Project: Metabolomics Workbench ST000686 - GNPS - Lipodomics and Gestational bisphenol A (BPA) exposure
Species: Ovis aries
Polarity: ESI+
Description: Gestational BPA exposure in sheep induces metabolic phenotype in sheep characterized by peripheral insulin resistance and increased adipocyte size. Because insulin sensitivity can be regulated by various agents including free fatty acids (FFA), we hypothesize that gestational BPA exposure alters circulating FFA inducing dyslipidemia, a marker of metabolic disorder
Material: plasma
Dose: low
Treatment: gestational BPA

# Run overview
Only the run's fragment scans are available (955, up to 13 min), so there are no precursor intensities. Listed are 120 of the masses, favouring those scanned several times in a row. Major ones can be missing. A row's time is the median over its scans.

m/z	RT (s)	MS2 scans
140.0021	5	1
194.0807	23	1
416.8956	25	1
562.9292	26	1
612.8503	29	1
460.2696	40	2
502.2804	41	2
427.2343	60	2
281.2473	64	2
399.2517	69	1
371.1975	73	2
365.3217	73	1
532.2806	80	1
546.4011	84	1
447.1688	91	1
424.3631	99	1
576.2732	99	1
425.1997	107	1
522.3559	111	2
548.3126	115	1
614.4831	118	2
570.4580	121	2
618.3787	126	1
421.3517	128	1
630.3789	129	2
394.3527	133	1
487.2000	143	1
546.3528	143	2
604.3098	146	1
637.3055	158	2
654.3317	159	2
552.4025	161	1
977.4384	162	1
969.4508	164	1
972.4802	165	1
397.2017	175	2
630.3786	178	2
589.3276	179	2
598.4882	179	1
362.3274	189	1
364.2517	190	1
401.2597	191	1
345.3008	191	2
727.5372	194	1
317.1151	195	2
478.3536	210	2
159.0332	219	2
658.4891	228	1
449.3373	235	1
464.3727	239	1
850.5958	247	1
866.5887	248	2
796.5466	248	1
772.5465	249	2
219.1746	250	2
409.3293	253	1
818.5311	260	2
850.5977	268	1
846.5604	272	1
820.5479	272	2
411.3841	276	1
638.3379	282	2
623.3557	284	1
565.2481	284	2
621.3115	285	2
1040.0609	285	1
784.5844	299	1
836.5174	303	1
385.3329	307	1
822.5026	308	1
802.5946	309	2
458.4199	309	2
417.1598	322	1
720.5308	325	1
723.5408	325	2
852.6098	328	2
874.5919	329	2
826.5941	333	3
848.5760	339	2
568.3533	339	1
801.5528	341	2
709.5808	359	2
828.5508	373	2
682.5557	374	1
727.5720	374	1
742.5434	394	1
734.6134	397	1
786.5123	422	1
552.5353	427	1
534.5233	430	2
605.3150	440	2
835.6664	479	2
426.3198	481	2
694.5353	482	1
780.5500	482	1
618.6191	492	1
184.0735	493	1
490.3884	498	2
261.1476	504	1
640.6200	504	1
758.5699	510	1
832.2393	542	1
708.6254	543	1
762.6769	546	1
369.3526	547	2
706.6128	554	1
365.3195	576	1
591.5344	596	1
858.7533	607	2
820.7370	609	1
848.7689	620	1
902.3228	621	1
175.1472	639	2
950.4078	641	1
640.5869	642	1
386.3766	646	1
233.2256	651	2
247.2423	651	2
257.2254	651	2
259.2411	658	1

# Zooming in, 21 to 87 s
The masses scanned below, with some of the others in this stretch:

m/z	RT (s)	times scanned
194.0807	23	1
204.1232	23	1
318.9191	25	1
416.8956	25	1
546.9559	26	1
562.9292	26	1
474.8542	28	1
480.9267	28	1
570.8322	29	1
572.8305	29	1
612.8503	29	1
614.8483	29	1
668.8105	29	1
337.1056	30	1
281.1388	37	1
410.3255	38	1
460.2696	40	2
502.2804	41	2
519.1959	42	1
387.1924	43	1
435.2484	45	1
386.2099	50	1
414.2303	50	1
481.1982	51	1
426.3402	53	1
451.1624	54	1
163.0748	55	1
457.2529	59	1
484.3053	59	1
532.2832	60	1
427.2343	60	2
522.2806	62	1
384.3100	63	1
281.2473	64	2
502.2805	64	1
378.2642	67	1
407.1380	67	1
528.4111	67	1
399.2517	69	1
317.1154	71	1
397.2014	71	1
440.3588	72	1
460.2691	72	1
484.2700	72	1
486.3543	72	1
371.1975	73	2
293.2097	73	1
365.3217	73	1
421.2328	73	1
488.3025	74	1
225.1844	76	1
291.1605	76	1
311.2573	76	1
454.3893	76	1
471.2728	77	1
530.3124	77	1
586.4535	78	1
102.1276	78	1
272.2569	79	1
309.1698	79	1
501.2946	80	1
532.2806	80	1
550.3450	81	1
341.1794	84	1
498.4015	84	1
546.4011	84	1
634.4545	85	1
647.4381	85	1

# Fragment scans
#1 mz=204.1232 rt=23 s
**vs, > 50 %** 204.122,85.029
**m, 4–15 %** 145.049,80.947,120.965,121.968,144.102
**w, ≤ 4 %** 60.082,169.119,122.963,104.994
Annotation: The ion is C9H18NO4+.
Annotated peaks: 204.122 = precursor; 145.049 = C6H9O4+ loss of C3H9N; 144.102 = C7H14NO2+ loss of C2H4O2; 85.029 = C4H5O2+

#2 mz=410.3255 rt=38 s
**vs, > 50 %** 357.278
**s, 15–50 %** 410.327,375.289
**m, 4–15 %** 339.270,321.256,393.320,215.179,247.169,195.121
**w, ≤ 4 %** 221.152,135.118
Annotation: ChenoDeoxyCholic acid, CC(CCC(=O)O)C1CCC2C3C(O)CC4CC(O)CCC4(C)C3CCC12C or a close isomer (C24H40O4, [M+NH4]+). Class: Steroids and steroid derivatives.
Annotated peaks: 410.327 = precursor; 375.289 = C24H39O3+ loss of H2O + NH3; 357.278 = C24H37O2+ loss of 2 H2O + NH3; 339.270 = C24H35O+; 321.256 = C24H33+; 215.179 = C16H23+

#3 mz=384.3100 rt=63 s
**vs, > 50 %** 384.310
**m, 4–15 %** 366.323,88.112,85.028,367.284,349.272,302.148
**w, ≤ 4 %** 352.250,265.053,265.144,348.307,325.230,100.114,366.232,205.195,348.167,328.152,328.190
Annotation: Mass differences fit NH3 to 367.284, H2O + NH3 to 349.272. Low-mass fragments fit 88.112 C5H14N+, 85.028 C4H5O2+.

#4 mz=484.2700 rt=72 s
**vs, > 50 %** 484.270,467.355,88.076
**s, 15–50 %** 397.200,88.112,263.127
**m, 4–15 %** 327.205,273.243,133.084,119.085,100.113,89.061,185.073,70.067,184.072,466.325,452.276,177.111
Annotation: Low-mass fragments fit 100.113 C6H14N+, 88.112 C5H14N+, 88.076 C4H10NO+.

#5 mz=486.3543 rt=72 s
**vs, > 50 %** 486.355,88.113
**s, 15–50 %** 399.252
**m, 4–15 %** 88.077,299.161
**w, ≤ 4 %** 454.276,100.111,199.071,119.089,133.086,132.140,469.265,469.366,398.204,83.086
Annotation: Low-mass fragments fit 100.111 C6H14N+, 88.113 C5H14N+, 88.077 C4H10NO+. Formula candidates: C25H48N3O6+, score 0.10.

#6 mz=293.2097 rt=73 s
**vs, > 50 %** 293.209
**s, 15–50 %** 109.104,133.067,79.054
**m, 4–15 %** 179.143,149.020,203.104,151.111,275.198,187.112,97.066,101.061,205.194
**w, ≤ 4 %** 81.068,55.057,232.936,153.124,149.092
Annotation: Low-mass fragments fit 101.061 C5H9O2+, 97.066 C6H9O+, 79.054 C6H7+.

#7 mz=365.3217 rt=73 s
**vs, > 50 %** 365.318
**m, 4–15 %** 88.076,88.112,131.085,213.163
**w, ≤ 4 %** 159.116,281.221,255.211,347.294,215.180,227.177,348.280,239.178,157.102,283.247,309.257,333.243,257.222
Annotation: Low-mass fragments fit 157.102 C12H13+, 88.112 C5H14N+, 88.076 C4H10NO+.

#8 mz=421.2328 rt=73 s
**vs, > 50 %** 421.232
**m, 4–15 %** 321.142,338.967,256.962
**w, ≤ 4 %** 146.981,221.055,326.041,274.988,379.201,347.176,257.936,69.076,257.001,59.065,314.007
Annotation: [M+Na]+ of C18H39O7P; probably Tri(butoxyethyl)phosphate, CCCCOCCOP(=O)(OCCOCCCC)OCCOCCCC or a near isomer.
Candidates for C18H39O7P [M+Na]+, with the chance of each: Tri(butoxyethyl)phosphate, CCCCOCCOP(=O)(OCCOCCCC)OCCOCCCC: 0.52; something else: 0.48
Annotated peaks: 421.232 = precursor; 321.142 = C12H27NaO6P+; 221.055 = C6H15NaO5P+; 146.981 = C2H5NaO4P+

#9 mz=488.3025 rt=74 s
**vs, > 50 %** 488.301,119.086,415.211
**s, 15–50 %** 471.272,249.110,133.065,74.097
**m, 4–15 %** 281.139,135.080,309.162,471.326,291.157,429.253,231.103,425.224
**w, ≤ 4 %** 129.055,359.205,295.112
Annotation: Best ion formula, uncertain: C28H42NO6+.
Annotated peaks: 488.301 = precursor; 471.272 = C28H39O6+ loss of NH3; 415.211 = C24H31O6+ loss of C4H11N; 281.139 = C15H21O5+; 249.110 = C14H17O4+; 231.103 = C14H15O3+; 135.080 = C9H11O+; 133.065 = C9H9O+; 129.055 = C6H9O3+; 119.086 = C9H11+

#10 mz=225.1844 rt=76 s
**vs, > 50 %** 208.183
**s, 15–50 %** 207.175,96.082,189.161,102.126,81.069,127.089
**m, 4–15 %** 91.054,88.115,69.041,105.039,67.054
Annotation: Best ion formula, uncertain: C14H25O2+.
Candidates for C14H24O2 [M+H]+, with the chance of each: OC12CCCCC1(O)C1CCCCC1CC2: 0.10; 1-[8-(1-hydroxyethyl)-4-tricyclo[5.2.1.02,6]decanyl]ethanol, CC(O)C1CC2C3CC(C(C)O)C(C3)C2C1: 0.05; 4-[5-(3-hydroxybutyl)cyclohexa-1,4-dien-1-yl]butan-2-ol, CC(O)CCC1=CCC=C(CCC(C)O)C1: 0.04; something else: 0.81
Annotated peaks: 207.175 = C14H23O+ loss of H2O; 91.054 = C7H7+; 81.069 = C6H9+; 67.054 = C5H7+

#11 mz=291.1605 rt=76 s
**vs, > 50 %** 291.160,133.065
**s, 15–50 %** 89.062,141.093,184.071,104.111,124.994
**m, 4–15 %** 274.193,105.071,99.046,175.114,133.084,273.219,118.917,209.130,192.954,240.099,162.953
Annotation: Best ion formula, uncertain: C17H23O4+. This scan alone may not settle the call.

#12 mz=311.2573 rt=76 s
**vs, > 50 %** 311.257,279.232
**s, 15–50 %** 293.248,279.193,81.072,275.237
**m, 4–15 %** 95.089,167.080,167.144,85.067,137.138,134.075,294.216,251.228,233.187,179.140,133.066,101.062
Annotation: Likely formula C19H34O3 ([M+H]+, ion C19H35O3+).
Annotated peaks: 311.257 = precursor; 293.248 = C19H33O2+ loss of H2O; 279.232 = C18H31O2+ loss of CH4O; 275.237 = C19H31O+ loss of 2 H2O; 167.144 = C11H19O+

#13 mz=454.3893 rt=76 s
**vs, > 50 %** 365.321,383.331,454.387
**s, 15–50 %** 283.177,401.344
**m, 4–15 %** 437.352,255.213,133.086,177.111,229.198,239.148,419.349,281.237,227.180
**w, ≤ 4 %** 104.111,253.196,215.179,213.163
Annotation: Likely formula C27H48O4 ([M+NH4]+, ion C27H52NO4+). Class: Steroids and steroid derivatives.
Candidates for C27H48O4 [M+NH4]+, with the chance of each: 5beta-cholestane-3alpha,7alpha,12alpha,26-tetrol, CC(CO)CCCC(C)C1CCC2C3C(O)CC4CC(O)CCC4(C)C3CC(O)C12C: 0.11; Cholestane-3,7,12,25-tetrol, CC(CCCC(C)(C)O)C1CCC2C3C(O)CC4CC(O)CCC4(C)C3CC(O)C12C: 0.09; 5beta-Cholestane-3alpha,7alpha,12alpha,23-tetrol, CC(C)CC(O)CC(C)C1CCC2C3C(O)CC4CC(O)CCC4(C)C3CC(O)C12C: 0.07; 5beta-cholestane-3alpha,7alpha,12alpha,24-tetrol, CC(C)C(O)CCC(C)C1CCC2C3C(O)CC4CC(O)CCC4(C)C3CC(O)C12C: 0.04; something else: 0.69
Annotated peaks: 454.387 = precursor; 419.349 = C27H47O3+ loss of H2O + NH3; 401.344 = C27H45O2+ loss of 2 H2O + NH3; 383.331 = C27H43O+; 365.321 = C27H41+; 227.180 = C17H23+

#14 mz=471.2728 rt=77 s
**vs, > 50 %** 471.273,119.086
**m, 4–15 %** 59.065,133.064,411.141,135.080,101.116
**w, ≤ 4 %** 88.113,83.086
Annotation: Best ion formula, uncertain: C28H39O6+. Another ion of the same compound would help confirm this.
Annotated peaks: 471.273 = precursor; 135.080 = C9H11O+; 133.064 = C9H9O+; 119.086 = C9H11+

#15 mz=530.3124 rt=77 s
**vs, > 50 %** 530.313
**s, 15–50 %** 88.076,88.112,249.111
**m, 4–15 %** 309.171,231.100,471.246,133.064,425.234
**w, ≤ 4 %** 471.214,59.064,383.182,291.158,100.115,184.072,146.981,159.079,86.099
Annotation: Low-mass fragments fit 88.112 C5H14N+, 88.076 C4H10NO+.

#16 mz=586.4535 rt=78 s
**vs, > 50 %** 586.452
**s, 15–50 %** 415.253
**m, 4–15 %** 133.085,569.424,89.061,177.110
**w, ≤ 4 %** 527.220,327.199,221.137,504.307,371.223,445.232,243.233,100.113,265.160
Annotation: Tentatively CCCCCCCCCCCOCCOCCOCCOCCOCCOCCOCCOCCOCCO or a related isomer (C29H60O10, [M+NH4]+). Class: Organooxygen compounds.
Candidates for C29H60O10 [M+NH4]+, with the chance of each: CCCCCCCCCCCOCCOCCOCCOCCOCCOCCOCCOCCOCCO: 0.24; CCCCCCCCCC(C)OCCOCCOCCOCCOCCOCCOCCOCCOCCO (in silico): 0.05; something else: 0.71
Annotated peaks: 586.452 = precursor; 569.424 = C29H61O10+ loss of NH3; 415.253 = C18H39O10+; 327.199 = C14H31O8+; 243.233 = C15H31O2+; 221.137 = C10H21O5+; 133.085 = C6H13O3+; 89.061 = C4H9O2+

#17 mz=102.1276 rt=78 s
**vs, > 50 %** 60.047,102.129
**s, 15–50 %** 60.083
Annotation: Best ion formula, uncertain: C6H16N+. Some main peaks are unassigned, so the spectrum may be mixed.

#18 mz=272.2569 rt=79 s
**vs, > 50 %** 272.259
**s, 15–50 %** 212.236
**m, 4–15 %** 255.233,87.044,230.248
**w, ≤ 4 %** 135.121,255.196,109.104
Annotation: The ion is C16H34NO2+.
Annotated peaks: 272.259 = precursor; 255.233 = C16H31O2+ loss of NH3; 230.248 = C14H32NO+ loss of C2H2O; 212.236 = C14H30N+ loss of C2H4O2; 87.044 = C4H7O2+

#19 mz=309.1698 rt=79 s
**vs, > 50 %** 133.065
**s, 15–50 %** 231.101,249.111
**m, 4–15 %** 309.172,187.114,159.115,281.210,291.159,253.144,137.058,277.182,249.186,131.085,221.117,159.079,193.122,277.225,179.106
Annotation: Best ion formula, uncertain: C17H25O5+.
Annotated peaks: 309.172 = precursor; 291.159 = C17H23O4+ loss of H2O; 253.144 = C14H21O4+ loss of C3H4O; 249.111 = C14H17O4+ loss of C3H8O; 231.101 = C14H15O3+; 221.117 = C13H17O3+ loss of C4H8O2; 193.122 = C12H17O2+; 179.106 = C11H15O2+; 159.079 = C11H11O+; 133.065 = C9H9O+; 131.085 = C10H11+

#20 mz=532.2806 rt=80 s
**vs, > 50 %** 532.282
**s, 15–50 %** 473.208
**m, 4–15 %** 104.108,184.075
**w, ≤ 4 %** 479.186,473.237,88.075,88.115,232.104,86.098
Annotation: Mass differences fit C3H9N to 473.208. Low-mass fragments fit 104.108 C5H14NO+, 88.075 C4H10NO+. Often a marker: 104.108 (choline); isomers are possible.

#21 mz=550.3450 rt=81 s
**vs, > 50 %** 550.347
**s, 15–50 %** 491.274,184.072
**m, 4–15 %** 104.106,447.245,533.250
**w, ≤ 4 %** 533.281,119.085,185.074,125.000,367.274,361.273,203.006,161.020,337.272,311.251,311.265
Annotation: Mass differences fit C3H9N to 491.274. Low-mass fragments fit 119.085 C9H11+, 104.106 C5H14NO+.

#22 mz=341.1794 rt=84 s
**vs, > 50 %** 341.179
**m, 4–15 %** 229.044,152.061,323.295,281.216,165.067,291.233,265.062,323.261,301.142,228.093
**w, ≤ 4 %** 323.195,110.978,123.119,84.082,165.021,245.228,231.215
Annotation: Unassigned.

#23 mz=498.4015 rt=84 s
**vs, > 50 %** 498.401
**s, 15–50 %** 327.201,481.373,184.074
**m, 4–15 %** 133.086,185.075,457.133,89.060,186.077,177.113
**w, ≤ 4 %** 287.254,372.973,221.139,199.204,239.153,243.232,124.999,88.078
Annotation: Mass differences fit NH3 to 481.373. Low-mass fragments fit 89.060 C4H9O2+. Often a marker: 89.060 (polyethylene glycol unit); isomers are possible.

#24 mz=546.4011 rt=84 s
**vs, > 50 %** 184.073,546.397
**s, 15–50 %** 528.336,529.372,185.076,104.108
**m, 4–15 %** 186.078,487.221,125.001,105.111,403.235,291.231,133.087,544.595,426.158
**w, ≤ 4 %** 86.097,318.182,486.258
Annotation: Mass differences fit NH3 to 529.372. Low-mass fragments fit 104.108 C5H14NO+. Often a marker: 104.108 (choline); isomers are possible.

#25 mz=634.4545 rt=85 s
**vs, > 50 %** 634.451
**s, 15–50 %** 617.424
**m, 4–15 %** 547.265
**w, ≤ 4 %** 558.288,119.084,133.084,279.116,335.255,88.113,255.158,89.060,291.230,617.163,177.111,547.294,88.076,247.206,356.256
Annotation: Tentatively Nonoxynol-9, CCCCCCCCCc1ccc(OCCOCCOCCOCCOCCOCCOCCOCCOCCO)cc1 (C33H60O10, [M+NH4]+).
Candidates for C33H60O10 [M+NH4]+, with the chance of each: Nonoxynol-9, CCCCCCCCCc1ccc(OCCOCCOCCOCCOCCOCCOCCOCCOCCO)cc1: 0.58; something else: 0.42
Annotated peaks: 634.451 = precursor; 617.424 = C33H61O10+ loss of NH3; 291.230 = C19H31O2+; 255.158 = C14H23O4+; 247.206 = C17H27O+; 177.111 = C8H17O4+; 89.060 = C4H9O2+

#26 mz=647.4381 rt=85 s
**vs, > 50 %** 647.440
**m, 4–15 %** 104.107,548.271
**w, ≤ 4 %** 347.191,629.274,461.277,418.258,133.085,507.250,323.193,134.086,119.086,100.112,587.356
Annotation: Low-mass fragments fit 119.086 C9H11+, 104.107 C5H14NO+, 100.112 C6H14N+. Often a marker: 104.107 (choline); isomers are possible.

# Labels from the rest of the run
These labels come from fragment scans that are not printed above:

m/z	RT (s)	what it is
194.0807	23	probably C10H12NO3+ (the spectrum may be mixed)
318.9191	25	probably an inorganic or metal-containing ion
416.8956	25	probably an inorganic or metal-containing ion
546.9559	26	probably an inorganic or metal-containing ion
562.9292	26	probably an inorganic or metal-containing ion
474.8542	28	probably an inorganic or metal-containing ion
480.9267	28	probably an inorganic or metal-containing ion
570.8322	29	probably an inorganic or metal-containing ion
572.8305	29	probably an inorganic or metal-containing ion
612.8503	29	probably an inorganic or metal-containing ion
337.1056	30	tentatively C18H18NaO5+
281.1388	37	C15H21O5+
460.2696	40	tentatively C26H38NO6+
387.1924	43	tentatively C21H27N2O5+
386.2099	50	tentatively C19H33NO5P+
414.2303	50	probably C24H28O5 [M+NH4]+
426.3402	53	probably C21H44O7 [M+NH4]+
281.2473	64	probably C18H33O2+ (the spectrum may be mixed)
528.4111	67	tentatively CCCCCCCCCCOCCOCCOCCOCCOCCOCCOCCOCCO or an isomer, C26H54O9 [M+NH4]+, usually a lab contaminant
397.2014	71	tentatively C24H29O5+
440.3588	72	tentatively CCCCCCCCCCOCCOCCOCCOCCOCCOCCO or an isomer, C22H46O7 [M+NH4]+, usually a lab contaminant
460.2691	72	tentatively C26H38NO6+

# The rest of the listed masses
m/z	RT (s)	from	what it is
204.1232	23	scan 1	C9H18NO4+
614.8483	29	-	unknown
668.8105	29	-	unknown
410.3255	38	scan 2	ChenoDeoxyCholic acid or an isomer, C24H40O4 [M+NH4]+
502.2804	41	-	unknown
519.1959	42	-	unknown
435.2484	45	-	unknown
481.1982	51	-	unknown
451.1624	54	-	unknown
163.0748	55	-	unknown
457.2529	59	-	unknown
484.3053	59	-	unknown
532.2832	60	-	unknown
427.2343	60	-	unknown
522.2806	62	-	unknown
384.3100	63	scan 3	unknown
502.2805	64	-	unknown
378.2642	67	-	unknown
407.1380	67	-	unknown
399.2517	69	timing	probably [M+H]+ of the molecule that gives 421.2328 (likely Tri(butoxyethyl)phosphate or an isomer), usually a lab contaminant
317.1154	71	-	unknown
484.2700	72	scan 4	unknown
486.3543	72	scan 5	unknown
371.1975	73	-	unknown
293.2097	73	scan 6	unknown
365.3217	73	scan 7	unknown
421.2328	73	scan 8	likely Tri(butoxyethyl)phosphate or an isomer, C18H39O7P [M+Na]+, usually a lab contaminant
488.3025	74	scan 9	tentatively C28H42NO6+
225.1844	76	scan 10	tentatively C14H25O2+
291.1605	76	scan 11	tentatively C17H23O4+
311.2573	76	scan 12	probably C19H34O3 [M+H]+
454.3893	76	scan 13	probably C27H48O4 [M+NH4]+
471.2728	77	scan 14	tentatively C28H39O6+
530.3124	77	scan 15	unknown
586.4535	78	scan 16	tentatively CCCCCCCCCCCOCCOCCOCCOCCOCCOCCOCCOCCOCCO or an isomer, C29H60O10 [M+NH4]+, usually a lab contaminant
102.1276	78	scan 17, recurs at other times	tentatively C6H16N+ (the spectrum may be mixed) (perhaps background, or a peak's tail)
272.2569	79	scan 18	C16H34NO2+
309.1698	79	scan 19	tentatively C17H25O5+
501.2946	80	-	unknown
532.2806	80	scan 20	unknown
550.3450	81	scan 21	unknown
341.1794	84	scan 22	unknown
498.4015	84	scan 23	unknown
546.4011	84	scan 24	unknown
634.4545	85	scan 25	tentatively Nonoxynol-9, C33H60O10 [M+NH4]+, usually a lab contaminant
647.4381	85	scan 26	unknown

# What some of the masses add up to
- At 73 s, 2 masses probably come from one molecule, likely Tri(butoxyethyl)phosphate or an isomer (C18H39O7P), usually a lab contaminant: 421.2328 [M+Na]+ and 399.2517 [M+H]+.